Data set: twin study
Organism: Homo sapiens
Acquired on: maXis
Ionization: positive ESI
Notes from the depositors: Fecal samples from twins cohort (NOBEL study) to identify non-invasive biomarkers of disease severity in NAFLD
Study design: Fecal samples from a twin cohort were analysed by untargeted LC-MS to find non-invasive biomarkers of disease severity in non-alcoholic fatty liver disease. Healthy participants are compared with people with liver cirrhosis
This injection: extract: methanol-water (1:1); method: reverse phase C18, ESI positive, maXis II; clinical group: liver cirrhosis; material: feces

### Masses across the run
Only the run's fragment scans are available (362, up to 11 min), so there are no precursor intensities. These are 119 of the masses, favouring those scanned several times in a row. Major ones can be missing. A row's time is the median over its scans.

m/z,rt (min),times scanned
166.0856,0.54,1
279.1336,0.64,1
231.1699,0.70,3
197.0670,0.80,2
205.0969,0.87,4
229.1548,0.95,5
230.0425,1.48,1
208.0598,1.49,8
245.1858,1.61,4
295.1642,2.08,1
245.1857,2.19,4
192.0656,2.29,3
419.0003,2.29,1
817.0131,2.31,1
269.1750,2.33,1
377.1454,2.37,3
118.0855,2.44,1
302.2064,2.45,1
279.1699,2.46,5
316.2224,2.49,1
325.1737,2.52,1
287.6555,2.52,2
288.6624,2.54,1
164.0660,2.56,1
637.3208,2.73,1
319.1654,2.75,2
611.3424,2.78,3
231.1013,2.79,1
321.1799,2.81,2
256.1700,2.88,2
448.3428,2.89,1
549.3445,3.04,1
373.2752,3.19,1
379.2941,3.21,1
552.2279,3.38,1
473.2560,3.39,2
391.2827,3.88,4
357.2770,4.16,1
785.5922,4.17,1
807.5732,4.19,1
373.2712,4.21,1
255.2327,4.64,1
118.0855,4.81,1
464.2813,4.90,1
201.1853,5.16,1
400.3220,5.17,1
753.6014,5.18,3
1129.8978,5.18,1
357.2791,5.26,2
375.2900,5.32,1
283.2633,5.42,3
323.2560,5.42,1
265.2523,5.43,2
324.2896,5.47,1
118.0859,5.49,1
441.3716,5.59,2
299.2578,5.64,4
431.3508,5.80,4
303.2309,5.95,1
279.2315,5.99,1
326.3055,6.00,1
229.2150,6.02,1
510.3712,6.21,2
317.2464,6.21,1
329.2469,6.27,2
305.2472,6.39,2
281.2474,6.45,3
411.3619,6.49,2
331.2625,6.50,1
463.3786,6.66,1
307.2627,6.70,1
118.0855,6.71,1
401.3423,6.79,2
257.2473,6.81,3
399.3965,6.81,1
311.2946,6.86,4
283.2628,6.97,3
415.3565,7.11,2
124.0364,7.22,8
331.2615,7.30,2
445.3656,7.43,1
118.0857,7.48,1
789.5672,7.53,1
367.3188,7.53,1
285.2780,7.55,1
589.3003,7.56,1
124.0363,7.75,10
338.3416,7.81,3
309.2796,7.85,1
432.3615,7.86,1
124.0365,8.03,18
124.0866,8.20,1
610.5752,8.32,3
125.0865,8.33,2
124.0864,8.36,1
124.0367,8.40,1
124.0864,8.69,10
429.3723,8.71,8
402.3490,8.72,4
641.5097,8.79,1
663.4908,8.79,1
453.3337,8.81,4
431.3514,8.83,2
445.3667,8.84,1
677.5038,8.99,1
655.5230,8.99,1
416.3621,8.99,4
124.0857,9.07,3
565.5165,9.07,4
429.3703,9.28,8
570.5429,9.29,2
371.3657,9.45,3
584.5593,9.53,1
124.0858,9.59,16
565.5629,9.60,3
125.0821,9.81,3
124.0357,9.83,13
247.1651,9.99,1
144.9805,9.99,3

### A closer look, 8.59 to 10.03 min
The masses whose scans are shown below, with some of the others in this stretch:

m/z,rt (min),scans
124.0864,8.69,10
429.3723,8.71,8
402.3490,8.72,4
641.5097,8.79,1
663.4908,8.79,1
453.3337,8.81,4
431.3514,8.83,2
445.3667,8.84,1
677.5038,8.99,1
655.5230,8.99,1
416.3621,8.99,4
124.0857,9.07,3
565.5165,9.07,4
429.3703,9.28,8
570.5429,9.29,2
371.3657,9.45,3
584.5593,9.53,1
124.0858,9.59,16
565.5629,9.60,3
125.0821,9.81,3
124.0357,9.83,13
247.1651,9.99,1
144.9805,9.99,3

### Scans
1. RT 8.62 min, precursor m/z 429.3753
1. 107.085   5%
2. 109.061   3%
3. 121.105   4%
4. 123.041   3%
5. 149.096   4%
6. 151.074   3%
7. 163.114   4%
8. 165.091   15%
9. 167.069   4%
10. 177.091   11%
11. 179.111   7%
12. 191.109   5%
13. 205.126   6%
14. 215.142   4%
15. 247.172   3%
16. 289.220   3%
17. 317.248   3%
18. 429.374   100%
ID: The ion is C29H49O2+. A better scan would help confirm this.

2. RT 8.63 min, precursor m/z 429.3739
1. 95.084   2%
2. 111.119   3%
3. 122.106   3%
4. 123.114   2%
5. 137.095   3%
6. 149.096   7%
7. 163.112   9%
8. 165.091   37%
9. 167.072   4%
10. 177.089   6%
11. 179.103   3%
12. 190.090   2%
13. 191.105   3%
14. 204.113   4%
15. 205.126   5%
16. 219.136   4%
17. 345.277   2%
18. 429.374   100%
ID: Tentative composition C29H49O2+.
Peak formulas, by exact mass:
429.374 C29H49O2+ precursor
345.277 C23H37O2+ loss of C6H12
219.136 C14H19O2+
204.113 C13H16O2+•
177.089 C11H13O2+
165.091 C10H13O2+
163.112 C11H15O+
149.096 C10H13O+
137.095 C9H13O+
95.084 C7H11+

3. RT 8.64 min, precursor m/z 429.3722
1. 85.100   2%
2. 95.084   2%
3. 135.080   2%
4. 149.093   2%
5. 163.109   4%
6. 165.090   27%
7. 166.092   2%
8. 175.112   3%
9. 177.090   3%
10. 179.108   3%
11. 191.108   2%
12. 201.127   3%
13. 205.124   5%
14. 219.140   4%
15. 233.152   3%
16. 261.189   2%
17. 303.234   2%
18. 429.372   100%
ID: The ion is C29H49O2+. Likely class: Prenol lipids. A better scan would help confirm this.
Peak formulas, by exact mass:
429.372 C29H49O2+ precursor
233.152 C15H21O2+ loss of C14H28
201.127 C14H17O+
177.090 C11H13O2+
175.112 C12H15O+
165.090 C10H13O2+
135.080 C9H11O+
85.100 C6H13+
Candidates for C29H48O2 [M+H]+, with the chance of each:
0.24 Cc1c(C)c2c(c(C)c1O)C=CC(C)(CCCC(C)CCCC(C)CCCC(C)C)O2
0.04 C=C(C)C(CCC(C)CCCC(C)C)CCC1(C)CCc2c(C)c(O)c(C)c(C)c2O1
0.72 not listed

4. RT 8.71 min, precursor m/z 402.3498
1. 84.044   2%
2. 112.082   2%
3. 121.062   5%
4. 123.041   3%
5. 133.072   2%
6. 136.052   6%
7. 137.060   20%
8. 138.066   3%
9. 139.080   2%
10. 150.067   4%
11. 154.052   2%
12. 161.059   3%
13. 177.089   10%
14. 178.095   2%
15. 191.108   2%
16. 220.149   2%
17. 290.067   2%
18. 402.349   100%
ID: By mass alone: 84.044 C4H6NO+. No formula scored well. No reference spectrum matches.

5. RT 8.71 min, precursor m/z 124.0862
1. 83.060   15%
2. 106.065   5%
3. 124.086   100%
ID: The ion is C6H10N3+. A better scan would help confirm this.
Peak formulas, by exact mass:
124.086 C6H10N3+ precursor
83.060 C4H7N2+ loss of C2H3N

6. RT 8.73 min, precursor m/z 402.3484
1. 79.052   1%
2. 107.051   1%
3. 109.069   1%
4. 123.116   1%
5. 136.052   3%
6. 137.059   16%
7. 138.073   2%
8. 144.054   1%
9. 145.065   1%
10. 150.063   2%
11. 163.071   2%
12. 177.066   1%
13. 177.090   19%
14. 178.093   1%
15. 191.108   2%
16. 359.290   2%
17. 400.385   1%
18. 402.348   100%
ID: By mass alone: 144.054 C8H6N3+, 123.116 C9H15+. Ranked ion formulas (unconfirmed): C23H49NO2P+ 0.09. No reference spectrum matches.

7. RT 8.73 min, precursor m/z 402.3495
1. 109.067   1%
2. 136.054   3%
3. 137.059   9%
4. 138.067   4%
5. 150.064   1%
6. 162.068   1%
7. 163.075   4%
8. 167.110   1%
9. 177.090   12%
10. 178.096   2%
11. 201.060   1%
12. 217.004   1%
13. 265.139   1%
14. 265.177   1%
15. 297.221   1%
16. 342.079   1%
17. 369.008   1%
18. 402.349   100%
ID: No formula scored well. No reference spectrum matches.

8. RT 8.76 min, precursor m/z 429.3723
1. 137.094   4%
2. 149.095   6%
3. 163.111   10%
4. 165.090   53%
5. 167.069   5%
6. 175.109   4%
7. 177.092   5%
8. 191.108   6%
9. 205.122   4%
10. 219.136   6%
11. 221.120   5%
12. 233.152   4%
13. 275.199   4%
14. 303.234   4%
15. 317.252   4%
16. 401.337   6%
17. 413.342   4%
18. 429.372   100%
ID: Tentative composition C29H49O2+.
Peak formulas, by exact mass:
429.372 C29H49O2+ precursor
413.342 C28H45O2+ loss of CH4
401.337 C27H45O2+ loss of C2H4
275.199 C18H27O2+ loss of C11H22
233.152 C15H21O2+ loss of C14H28
219.136 C14H19O2+
205.122 C13H17O2+
165.090 C10H13O2+
163.111 C11H15O+
149.095 C10H13O+
Candidates, with the chance of each:
0.22 CC(C)=CCCC(C)CCCC(C)CCCC1(C)CCc2c(C)c(O)c(C)c(C)c2O1 as [M+H]+
0.09 Tocopherylquinone, CC1=C(C)C(=O)C(CCC(C)(O)CCCC(C)CCCC(C)CCCC(C)C)=C(C)C1=O as [M+H-H2O]+
0.05 C=C(C)C(CCC(C)CCCC(C)C)CCC1(C)CCc2c(C)c(O)c(C)c(C)c2O1 as [M+H]+
0.64 not listed

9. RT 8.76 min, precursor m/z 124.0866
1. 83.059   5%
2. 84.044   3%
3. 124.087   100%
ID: The ion is C6H10N3+. A better scan would help confirm this.

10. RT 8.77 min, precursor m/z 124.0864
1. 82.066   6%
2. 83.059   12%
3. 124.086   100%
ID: The ion is C6H10N3+. A better scan would help confirm this.
Peak formulas, by exact mass:
124.086 C6H10N3+ precursor
83.059 C4H7N2+ loss of C2H3N

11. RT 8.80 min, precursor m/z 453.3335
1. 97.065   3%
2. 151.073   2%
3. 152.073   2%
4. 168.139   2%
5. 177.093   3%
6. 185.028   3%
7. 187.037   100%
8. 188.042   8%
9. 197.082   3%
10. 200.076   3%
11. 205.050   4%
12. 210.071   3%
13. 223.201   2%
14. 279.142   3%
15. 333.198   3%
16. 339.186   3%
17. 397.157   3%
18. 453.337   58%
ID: Tentative composition C30H45O3+. A better scan would help confirm this.
Peak formulas, by exact mass:
453.337 C30H45O3+ precursor
187.037 C11H7O3+

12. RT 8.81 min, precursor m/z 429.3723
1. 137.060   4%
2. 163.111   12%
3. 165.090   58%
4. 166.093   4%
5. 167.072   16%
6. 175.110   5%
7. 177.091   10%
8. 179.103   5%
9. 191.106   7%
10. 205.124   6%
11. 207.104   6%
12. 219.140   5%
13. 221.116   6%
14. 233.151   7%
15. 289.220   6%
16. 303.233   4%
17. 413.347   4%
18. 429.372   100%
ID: The ion is C29H49O2+. A better scan would help confirm this.
Peak formulas, by exact mass:
429.372 C29H49O2+ precursor
233.151 C15H21O2+ loss of C14H28
191.106 C12H15O2+
177.091 C11H13O2+
175.110 C12H15O+
165.090 C10H13O2+
163.111 C11H15O+
137.060 C8H9O2+

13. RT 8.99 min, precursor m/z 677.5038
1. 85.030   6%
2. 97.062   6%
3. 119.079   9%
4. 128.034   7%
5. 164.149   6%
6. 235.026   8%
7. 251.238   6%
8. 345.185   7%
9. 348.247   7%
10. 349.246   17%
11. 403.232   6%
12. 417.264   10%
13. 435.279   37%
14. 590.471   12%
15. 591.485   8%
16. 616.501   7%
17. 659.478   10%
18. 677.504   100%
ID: Tentative composition C37H70N2NaO7+. A better scan would help confirm this.

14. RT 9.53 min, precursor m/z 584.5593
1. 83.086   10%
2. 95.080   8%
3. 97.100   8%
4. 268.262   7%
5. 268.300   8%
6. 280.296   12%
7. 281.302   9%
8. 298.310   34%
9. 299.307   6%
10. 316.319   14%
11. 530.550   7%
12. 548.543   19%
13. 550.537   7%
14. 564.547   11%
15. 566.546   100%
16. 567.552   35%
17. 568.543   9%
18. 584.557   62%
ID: Likely formula C36H73NO4 ([M+H]+, ion C36H74NO4+). Likely class: Sphingolipids.
Peak formulas, by exact mass:
584.557 C36H74NO4+ precursor
566.546 C36H72NO3+ loss of H2O
316.319 C19H42NO2+
298.310 C19H40NO+
268.300 C18H38N+
268.262 C17H34NO+
97.100 C7H13+
83.086 C6H11+

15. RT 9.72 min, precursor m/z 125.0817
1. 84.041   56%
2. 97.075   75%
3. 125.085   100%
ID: Tentative composition C5H9N4+. A better scan would help confirm this.

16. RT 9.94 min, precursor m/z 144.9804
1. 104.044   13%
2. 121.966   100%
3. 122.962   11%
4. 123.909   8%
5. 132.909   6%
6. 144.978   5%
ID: Tentative composition C2H7ClO3P+. A better scan would help confirm this. Some main peaks are unassigned, so the spectrum may be mixed.

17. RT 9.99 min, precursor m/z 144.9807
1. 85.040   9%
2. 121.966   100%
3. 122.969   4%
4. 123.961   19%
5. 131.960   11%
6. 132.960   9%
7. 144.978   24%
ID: Likely inorganic or metal-containing ion.

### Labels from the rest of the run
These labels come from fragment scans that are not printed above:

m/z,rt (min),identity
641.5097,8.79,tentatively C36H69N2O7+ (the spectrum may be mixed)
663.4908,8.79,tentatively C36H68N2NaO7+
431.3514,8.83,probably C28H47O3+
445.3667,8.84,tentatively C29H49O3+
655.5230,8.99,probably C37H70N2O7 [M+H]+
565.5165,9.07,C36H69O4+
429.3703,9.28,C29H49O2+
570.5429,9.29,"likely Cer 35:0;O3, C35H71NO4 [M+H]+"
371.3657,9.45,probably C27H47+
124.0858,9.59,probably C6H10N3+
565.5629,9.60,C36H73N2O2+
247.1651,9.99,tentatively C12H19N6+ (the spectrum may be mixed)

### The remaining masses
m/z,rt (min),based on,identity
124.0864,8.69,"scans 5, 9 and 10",probably C6H10N3+
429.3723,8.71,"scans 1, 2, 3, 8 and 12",probably C29H49O2+
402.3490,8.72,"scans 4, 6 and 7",unlabelled
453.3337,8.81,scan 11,tentatively C30H45O3+
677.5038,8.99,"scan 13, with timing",probably [M+Na]+ of the molecule that gives 655.5230 (C37H70N2O7)
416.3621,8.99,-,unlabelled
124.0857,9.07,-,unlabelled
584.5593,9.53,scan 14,probably C36H73NO4 [M+H]+
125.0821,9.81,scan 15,tentatively C5H9N4+
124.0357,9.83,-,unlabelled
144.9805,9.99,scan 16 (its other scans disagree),tentatively C2H7ClO3P+ (the spectrum may be mixed)

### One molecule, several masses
- At 8.99 min, 2 masses probably come from one molecule, C37H70N2O7: 655.5230 [M+H]+ and 677.5038 [M+Na]+.